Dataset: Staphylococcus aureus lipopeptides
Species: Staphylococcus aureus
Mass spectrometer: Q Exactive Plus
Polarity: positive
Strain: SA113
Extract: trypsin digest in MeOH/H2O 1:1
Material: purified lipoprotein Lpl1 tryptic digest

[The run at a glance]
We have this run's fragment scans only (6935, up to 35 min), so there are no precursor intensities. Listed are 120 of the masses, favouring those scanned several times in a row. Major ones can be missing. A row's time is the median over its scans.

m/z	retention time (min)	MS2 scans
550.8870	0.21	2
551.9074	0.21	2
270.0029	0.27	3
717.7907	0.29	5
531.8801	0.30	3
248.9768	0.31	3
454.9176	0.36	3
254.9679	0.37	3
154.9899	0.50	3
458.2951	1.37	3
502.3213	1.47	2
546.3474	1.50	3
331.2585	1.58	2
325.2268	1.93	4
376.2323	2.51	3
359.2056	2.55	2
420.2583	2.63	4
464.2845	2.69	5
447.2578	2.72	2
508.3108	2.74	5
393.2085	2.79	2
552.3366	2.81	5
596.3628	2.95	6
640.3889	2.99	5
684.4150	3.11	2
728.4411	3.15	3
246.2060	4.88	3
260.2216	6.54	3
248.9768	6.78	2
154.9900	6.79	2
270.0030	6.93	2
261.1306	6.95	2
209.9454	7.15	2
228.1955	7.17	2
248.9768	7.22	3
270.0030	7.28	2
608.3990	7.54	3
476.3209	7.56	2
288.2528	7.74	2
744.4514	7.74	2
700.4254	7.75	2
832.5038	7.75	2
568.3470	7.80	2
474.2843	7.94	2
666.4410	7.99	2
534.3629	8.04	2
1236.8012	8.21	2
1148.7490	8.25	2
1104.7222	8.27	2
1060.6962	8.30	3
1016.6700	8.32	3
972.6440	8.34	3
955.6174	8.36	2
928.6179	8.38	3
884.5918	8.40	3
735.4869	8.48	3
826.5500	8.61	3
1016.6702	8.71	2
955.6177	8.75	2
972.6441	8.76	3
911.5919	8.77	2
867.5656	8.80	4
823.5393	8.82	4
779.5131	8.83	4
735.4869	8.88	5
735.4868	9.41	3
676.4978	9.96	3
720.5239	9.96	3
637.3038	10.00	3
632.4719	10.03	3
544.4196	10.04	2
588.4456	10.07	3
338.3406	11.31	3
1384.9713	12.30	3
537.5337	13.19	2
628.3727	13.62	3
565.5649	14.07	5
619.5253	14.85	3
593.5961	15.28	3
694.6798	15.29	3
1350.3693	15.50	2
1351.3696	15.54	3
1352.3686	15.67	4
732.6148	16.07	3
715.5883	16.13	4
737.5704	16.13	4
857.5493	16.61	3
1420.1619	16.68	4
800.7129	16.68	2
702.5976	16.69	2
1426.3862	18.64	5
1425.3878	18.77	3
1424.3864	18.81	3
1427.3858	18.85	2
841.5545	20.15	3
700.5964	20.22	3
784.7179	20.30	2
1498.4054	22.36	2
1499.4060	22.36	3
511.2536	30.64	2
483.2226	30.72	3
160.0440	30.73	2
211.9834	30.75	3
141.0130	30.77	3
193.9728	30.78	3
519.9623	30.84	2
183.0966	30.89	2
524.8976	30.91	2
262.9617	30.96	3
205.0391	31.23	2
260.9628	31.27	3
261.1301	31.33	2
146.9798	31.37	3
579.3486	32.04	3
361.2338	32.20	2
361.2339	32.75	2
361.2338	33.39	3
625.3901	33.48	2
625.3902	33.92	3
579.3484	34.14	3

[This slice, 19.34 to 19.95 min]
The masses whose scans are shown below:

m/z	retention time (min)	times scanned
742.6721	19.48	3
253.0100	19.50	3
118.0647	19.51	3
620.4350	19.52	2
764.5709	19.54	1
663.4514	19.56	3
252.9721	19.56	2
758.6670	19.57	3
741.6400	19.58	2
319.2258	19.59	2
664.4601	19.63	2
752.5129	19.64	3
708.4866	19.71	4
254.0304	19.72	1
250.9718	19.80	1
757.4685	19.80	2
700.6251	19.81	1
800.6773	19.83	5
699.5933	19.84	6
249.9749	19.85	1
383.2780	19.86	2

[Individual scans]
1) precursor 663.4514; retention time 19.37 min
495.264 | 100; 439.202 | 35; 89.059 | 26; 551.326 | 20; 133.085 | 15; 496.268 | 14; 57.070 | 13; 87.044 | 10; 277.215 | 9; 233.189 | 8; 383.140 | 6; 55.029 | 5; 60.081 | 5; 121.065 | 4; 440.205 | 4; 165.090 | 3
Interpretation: Ion C42H64O4P+, likely [M+H]+ of C42H63O4P; structure open.
Fragment ions: 57.070: C4H9+; 233.189: C16H25O+; 383.140: C22H24O4P+; 439.202: C26H32O4P+; 495.264: C30H40O4P+; 551.326: C34H48O4P+

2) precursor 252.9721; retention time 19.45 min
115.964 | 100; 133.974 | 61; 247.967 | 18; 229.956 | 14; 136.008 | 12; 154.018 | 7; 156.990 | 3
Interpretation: Likely inorganic or metal-containing ion.

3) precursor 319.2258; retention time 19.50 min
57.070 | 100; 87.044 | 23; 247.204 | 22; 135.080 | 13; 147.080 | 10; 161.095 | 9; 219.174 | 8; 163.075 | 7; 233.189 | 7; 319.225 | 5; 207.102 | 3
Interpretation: The ion is C20H31O3+. Likely class: Benzene and substituted derivatives.
Fragment ions: 57.070: C4H9+; 87.044: C4H7O2+; 135.080: C9H11O+; 147.080: C10H11O+; 161.095: C11H13O+; 163.075: C10H11O2+; 219.174: C15H23O+; 233.189: C16H25O+ loss of C4H6O2; 247.204: C17H27O+ loss of C3H4O2; 319.225: C20H31O3+ precursor

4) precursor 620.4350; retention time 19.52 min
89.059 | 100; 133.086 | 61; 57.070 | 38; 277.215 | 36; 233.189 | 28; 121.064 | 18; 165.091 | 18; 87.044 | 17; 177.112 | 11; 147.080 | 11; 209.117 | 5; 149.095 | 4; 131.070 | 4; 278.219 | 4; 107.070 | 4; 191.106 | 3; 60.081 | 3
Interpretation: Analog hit: Nonoxynol-9 | CCCCCCCCCc1ccc(OCCOCCOCCOCCOCCOCCOCCOCCOCCO)cc1 | [M+NH4]+ | delta -14.0157 | -CH2. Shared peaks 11, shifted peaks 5. Ion C32H62NO10+, neutral C32H58O10. Likely change: one CH2 fewer (demethylated form or lower homolog). The formula is firmer than the structure.
Fragment ions: 57.070: C4H9+; 87.044: C4H7O2+; 89.059: C4H9O2+; 107.070: C4H11O3+; 121.064: C8H9O+; 131.070: C6H11O3+; 133.086: C6H13O3+; 147.080: C10H11O+; 149.095: C10H13O+; 165.091: C10H13O2+; 177.112: C8H17O4+; 191.106: C12H15O2+; 209.117: C12H17O3+; 233.189: C16H25O+; 277.215: C18H29O2+

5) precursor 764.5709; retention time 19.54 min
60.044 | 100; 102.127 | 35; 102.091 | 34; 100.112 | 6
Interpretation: By mass alone: 102.127 C6H16N+, 102.091 C5H12NO+, 100.112 C6H14N+, 60.044 C2H6NO+. No formula scored well. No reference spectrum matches.

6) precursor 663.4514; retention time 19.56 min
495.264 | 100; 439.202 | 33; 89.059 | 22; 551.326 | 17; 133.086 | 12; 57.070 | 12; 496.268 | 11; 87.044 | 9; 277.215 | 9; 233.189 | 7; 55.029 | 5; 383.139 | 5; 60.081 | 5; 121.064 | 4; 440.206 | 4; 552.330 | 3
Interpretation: [M+H]+ of C42H63O4P; a weak lead is Tris(2,4-di-tert-butylphenyl)phosphate, CC(C)(C)c1ccc(OP(=O)(Oc2ccc(C(C)(C)C)cc2C(C)(C)C)Oc2ccc(C(C)(C)C)cc2C(C)(C)C)c(C(C)(C)C)c1 or something close to it. Likely class: Organic phosphoric acids and derivatives.
Fragment ions: 57.070: C4H9+; 233.189: C16H25O+; 383.139: C22H24O4P+; 439.202: C26H32O4P+; 495.264: C30H40O4P+; 551.326: C34H48O4P+
Candidates for C42H63O4P [M+H]+, with the chance of each: Tris(2,4-di-tert-butylphenyl)phosphate, CC(C)(C)c1ccc(OP(=O)(Oc2ccc(C(C)(C)C)cc2C(C)(C)C)Oc2ccc(C(C)(C)C)cc2C(C)(C)C)c(C(C)(C)C)c1 (0.45); other (0.55)

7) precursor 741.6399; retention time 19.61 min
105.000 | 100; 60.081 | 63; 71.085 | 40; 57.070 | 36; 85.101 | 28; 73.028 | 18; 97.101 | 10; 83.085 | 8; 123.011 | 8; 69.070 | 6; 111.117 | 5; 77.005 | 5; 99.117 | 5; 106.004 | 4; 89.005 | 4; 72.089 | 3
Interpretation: By mass alone: 111.117 C8H15+, 97.101 C7H13+, 85.101 C6H13+, 83.085 C6H11+, 73.028 C3H5O2+, 71.085 C5H11+, 69.070 C5H9+, 60.081 C3H10N+, 57.070 C4H9+. No formula scored well. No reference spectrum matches.

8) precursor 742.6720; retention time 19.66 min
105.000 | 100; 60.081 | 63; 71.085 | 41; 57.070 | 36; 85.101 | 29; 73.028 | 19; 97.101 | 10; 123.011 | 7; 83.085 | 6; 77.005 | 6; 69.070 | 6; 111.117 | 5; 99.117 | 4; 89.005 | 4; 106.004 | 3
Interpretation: By mass alone: 111.117 C8H15+, 97.101 C7H13+, 85.101 C6H13+, 83.085 C6H11+, 73.028 C3H5O2+, 71.085 C5H11+, 69.070 C5H9+, 60.081 C3H10N+, 57.070 C4H9+. Ranked ion formulas (unconfirmed): C45H92NO4S+, score 0.19. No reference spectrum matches.

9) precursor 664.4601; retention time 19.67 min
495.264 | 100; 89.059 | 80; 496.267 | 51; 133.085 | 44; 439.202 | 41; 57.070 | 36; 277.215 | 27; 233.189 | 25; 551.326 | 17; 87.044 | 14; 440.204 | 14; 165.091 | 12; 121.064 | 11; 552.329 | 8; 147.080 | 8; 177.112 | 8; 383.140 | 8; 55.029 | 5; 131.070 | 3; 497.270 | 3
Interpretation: Tentative composition C34H66NO11+.
Fragment ions: 57.070: C4H9+; 87.044: C4H7O2+; 89.059: C4H9O2+; 121.064: C8H9O+; 133.085: C6H13O3+; 147.080: C10H11O+; 165.091: C10H13O2+; 177.112: C8H17O4+; 233.189: C16H25O+; 277.215: C18H29O2+

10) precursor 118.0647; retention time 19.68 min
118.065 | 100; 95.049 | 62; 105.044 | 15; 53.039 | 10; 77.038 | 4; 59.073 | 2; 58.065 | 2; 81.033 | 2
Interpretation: Tentative composition C8H8N+.

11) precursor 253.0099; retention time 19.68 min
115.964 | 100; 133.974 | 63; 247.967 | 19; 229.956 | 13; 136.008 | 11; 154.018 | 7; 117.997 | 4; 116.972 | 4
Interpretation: Likely inorganic or metal-containing ion.

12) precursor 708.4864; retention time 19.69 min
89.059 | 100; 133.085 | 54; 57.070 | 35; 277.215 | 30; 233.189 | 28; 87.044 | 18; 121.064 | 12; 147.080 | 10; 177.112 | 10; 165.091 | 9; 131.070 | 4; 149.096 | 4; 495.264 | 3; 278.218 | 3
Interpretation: Likely Octoxynol-11, CC(C)(C)CC(C)(C)c1ccc(OCCOCCOCCOCCOCCOCCOCCOCCOCCOCCOCCO)cc1 (C36H66O12, [M+NH4]+). Likely class: Benzene and substituted derivatives.
Fragment ions: 57.070: C4H9+ (piece *C(C)(C)C); 87.044: C4H7O2+; 89.059: C4H9O2+ (piece *CCOCCO); 121.064: C8H9O+; 131.070: C6H11O3+; 133.085: C6H13O3+ (piece *CCOCCOCCO); 147.080: C10H11O+; 165.091: C10H13O2+; 177.112: C8H17O4+ (piece *CCOCCOCCOCCO); 233.189: C16H25O+ (piece *CCOc1ccc(C(C)(C)CC(C)(C)C)cc1); 277.215: C18H29O2+ (piece *CCOCCOc1ccc(C(C)(C)CC(C)(C)C)cc1)
Candidates for C36H66O12 [M+NH4]+, with the chance of each: Octoxynol-11, CC(C)(C)CC(C)(C)c1ccc(OCCOCCOCCOCCOCCOCCOCCOCCOCCOCCOCCO)cc1 (0.76); CCCCCCCCc1ccc(OCCOCCOCCOCCOCCOCCOCCOCCOCCOCCOCCO)cc1 (0.03); other (0.21)

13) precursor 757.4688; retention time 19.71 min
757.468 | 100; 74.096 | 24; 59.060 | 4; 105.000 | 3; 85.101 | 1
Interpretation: The ion is C38H70NaO13+. Another ion of the same compound would help confirm this.

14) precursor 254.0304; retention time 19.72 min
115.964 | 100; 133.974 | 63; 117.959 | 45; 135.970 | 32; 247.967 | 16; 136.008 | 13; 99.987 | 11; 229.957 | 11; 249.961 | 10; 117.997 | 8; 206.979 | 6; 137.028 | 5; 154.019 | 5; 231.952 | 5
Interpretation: Likely inorganic or metal-containing ion.

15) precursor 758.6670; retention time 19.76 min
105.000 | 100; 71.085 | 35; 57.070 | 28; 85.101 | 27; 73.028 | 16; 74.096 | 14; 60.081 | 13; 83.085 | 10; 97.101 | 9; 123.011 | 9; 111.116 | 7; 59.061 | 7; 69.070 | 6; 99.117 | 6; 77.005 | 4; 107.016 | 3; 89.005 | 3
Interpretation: By mass alone: 111.116 C8H15+, 99.117 C7H15+, 97.101 C7H13+, 85.101 C6H13+, 83.085 C6H11+, 74.096 C4H12N+, 73.028 C3H5O2+, 71.085 C5H11+, 69.070 C5H9+, 60.081 C3H10N+, 59.061 C2H7N2+, 57.070 C4H9+. Ranked ion formulas (unconfirmed): C45H92NO5S+, score 0.49. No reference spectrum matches.

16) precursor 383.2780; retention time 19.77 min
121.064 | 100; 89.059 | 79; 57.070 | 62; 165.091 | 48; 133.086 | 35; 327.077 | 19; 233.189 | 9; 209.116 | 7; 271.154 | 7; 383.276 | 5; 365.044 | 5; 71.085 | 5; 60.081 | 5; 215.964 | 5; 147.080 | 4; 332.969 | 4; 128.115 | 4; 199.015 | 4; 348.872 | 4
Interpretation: Likely Triton X-45(n=4), CC(C)(C)CC(C)(C)c1ccc(OCCOCCOCCOCCO)cc1 (C22H38O5, [M+H]+). Likely class: Benzene and substituted derivatives.
Fragment ions: 57.070: C4H9+ (piece *C(C)(C)C); 71.085: C5H11+ (piece *CC(C)(C)C); 121.064: C8H9O+; 147.080: C10H11O+; 165.091: C10H13O2+; 209.116: C12H17O3+; 233.189: C16H25O+ (piece *CCOc1ccc(C(C)(C)CC(C)(C)C)cc1); 271.154: C14H23O5+ (piece *c1ccc(OCCOCCOCCOCCO)cc1); 383.276: C22H39O5+ precursor
Candidates for C22H38O5 [M+H]+, with the chance of each: Triton X-45(n=4), CC(C)(C)CC(C)(C)c1ccc(OCCOCCOCCOCCO)cc1 (0.75); other (0.25)

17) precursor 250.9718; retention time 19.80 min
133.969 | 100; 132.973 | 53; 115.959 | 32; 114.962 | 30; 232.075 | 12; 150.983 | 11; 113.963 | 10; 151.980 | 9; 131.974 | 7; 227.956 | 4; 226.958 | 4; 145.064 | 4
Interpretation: Likely inorganic or metal-containing ion.

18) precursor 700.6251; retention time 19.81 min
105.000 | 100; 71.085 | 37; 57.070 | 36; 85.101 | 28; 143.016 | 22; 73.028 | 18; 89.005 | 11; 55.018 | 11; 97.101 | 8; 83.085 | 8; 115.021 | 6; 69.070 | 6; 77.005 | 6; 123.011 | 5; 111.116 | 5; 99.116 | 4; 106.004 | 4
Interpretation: Tentative composition C42H86NO4S+.
Fragment ions: 55.018: C3H3O+; 57.070: C4H9+; 69.070: C5H9+; 71.085: C5H11+; 73.028: C3H5O2+; 77.005: C2H5OS+; 83.085: C6H11+; 85.101: C6H13+; 89.005: C3H5OS+; 97.101: C7H13+; 105.000: C3H5O2S+; 111.116: C8H15+; 115.021: C5H7OS+; 123.011: C3H7O3S+; 143.016: C6H7O2S+
Candidates for C42H82O4S [M+NH4]+, with the chance of each: octadecyl 3-(3-octadecoxy-3-oxopropyl)sulfanylpropanoate, CCCCCCCCCCCCCCCCCCOC(=O)CCSCCC(=O)OCCCCCCCCCCCCCCCCCC (0.22); CC(C)CCCCCCCCCCCCCCCOC(=O)CCSCCC(=O)OCCCCCCCCCCCCCCCC(C)C (0.07); CCCCCCCCC(CCCCCCCC)COC(=O)CCSCCC(=O)OCC(CCCCCCCC)CCCCCCCC (0.05); CCCCCCCCCCC(CCCCCCCC)COC(=O)CCSCCC(=O)OCC(CCCCCC)CCCCCCCC (0.03); other (0.63)

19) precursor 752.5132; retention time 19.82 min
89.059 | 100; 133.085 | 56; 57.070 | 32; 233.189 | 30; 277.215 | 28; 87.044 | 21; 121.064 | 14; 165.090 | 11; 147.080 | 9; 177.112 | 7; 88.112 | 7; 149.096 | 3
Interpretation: Likely CC(C)(C)CC(C)(C)c1ccc(OCCOCCOCCOCCOCCOCCOCCOCCOCCOCCOCCOCCO)cc1 (C38H70O13, [M+NH4]+). Likely class: Benzene and substituted derivatives.
Fragment ions: 57.070: C4H9+ (piece *C(C)(C)C); 87.044: C4H7O2+; 89.059: C4H9O2+ (piece *CCOCCO); 121.064: C8H9O+; 133.085: C6H13O3+ (piece *CCOCCOCCO); 147.080: C10H11O+; 165.090: C10H13O2+; 177.112: C8H17O4+ (piece *CCOCCOCCOCCO); 233.189: C16H25O+ (piece *CCOc1ccc(C(C)(C)CC(C)(C)C)cc1); 277.215: C18H29O2+ (piece *CCOCCOc1ccc(C(C)(C)CC(C)(C)C)cc1)
Candidates for C38H70O13 [M+NH4]+, with the chance of each: CC(C)(C)CC(C)(C)c1ccc(OCCOCCOCCOCCOCCOCCOCCOCCOCCOCCOCCOCCO)cc1 (0.75); CCCCCCCCc1ccc(OCCOCCOCCOCCOCCOCCOCCOCCOCCOCCOCCOCCO)cc1 (0.04); other (0.21)

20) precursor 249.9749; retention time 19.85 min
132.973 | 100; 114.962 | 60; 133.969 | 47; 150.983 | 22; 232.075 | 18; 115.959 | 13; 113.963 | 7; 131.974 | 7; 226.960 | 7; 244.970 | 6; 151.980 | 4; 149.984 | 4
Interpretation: Likely inorganic or metal-containing ion.

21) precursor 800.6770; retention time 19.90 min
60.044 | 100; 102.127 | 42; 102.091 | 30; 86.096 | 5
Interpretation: By mass alone: 102.127 C6H16N+, 102.091 C5H12NO+, 60.044 C2H6NO+. No formula scored well. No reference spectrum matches.

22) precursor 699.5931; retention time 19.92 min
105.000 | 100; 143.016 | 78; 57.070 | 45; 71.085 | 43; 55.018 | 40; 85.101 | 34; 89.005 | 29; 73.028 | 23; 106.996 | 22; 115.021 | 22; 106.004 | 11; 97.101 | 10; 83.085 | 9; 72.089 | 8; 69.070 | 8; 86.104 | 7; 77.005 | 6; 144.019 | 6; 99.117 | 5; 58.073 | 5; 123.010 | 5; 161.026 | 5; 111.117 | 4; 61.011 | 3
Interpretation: Tentative composition C42H83O5S+. A better scan would help confirm this.
Fragment ions: 55.018: C3H3O+; 57.070: C4H9+; 69.070: C5H9+; 71.085: C5H11+; 73.028: C3H5O2+; 77.005: C2H5OS+; 83.085: C6H11+; 85.101: C6H13+; 89.005: C3H5OS+; 97.101: C7H13+; 99.117: C7H15+; 105.000: C3H5O2S+; 111.117: C8H15+; 115.021: C5H7OS+; 123.010: C3H7O3S+; 143.016: C6H7O2S+; 161.026: C6H9O3S+
Candidates for C42H82O5S [M+H]+, with the chance of each: octadecyl 3-(3-octadecoxy-3-oxopropyl)sulfinylpropanoate, CCCCCCCCCCCCCCCCCCOC(=O)CCS(=O)CCC(=O)OCCCCCCCCCCCCCCCCCC (0.17); other (0.83)

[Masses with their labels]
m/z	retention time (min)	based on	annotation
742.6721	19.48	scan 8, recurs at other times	unlabelled (perhaps background, or a peak's tail)
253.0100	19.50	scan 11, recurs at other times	probably an inorganic or metal-containing ion (perhaps background, or a peak's tail)
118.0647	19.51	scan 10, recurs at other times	tentatively C8H8N+ (perhaps background, or a peak's tail)
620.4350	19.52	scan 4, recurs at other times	probably C32H58O10 [M+NH4]+ (perhaps background, or a peak's tail)
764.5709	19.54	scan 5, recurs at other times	unlabelled (perhaps background, or a peak's tail)
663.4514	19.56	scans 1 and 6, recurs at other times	tentatively Tris(2,4-di-tert-butylphenyl)phosphate or an isomer, C42H63O4P [M+H]+, usually a lab contaminant (perhaps background, or a peak's tail)
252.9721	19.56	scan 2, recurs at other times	probably an inorganic or metal-containing ion (perhaps background, or a peak's tail)
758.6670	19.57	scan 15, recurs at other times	unlabelled (perhaps background, or a peak's tail)
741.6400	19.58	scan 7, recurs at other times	unlabelled (perhaps background, or a peak's tail)
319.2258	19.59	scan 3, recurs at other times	C20H31O3+ (perhaps background, or a peak's tail)
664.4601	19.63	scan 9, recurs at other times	tentatively C34H66NO11+ (perhaps background, or a peak's tail)
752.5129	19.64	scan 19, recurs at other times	likely CC(C)(C)CC(C)(C)c1ccc(OCCOCCOCCOCCOCCOCCOCCOCCOCCOCCOCCOCCO)cc1, C38H70O13 [M+NH4]+, usually a lab contaminant (perhaps background, or a peak's tail)
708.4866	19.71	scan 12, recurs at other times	likely Octoxynol-11, C36H66O12 [M+NH4]+, usually a lab contaminant (perhaps background, or a peak's tail)
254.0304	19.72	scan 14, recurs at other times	probably an inorganic or metal-containing ion (perhaps background, or a peak's tail)
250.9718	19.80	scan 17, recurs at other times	probably an inorganic or metal-containing ion (perhaps background, or a peak's tail)
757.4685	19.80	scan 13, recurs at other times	probably C38H70NaO13+ (perhaps background, or a peak's tail)
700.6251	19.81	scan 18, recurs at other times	tentatively C42H86NO4S+ (perhaps background, or a peak's tail)
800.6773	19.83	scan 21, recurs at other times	unlabelled (perhaps background, or a peak's tail)
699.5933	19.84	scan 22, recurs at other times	tentatively C42H83O5S+ (perhaps background, or a peak's tail)
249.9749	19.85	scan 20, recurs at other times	probably an inorganic or metal-containing ion (perhaps background, or a peak's tail)
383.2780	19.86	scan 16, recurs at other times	likely Triton X-45(n=4), C22H38O5 [M+H]+, usually a lab contaminant (perhaps background, or a peak's tail)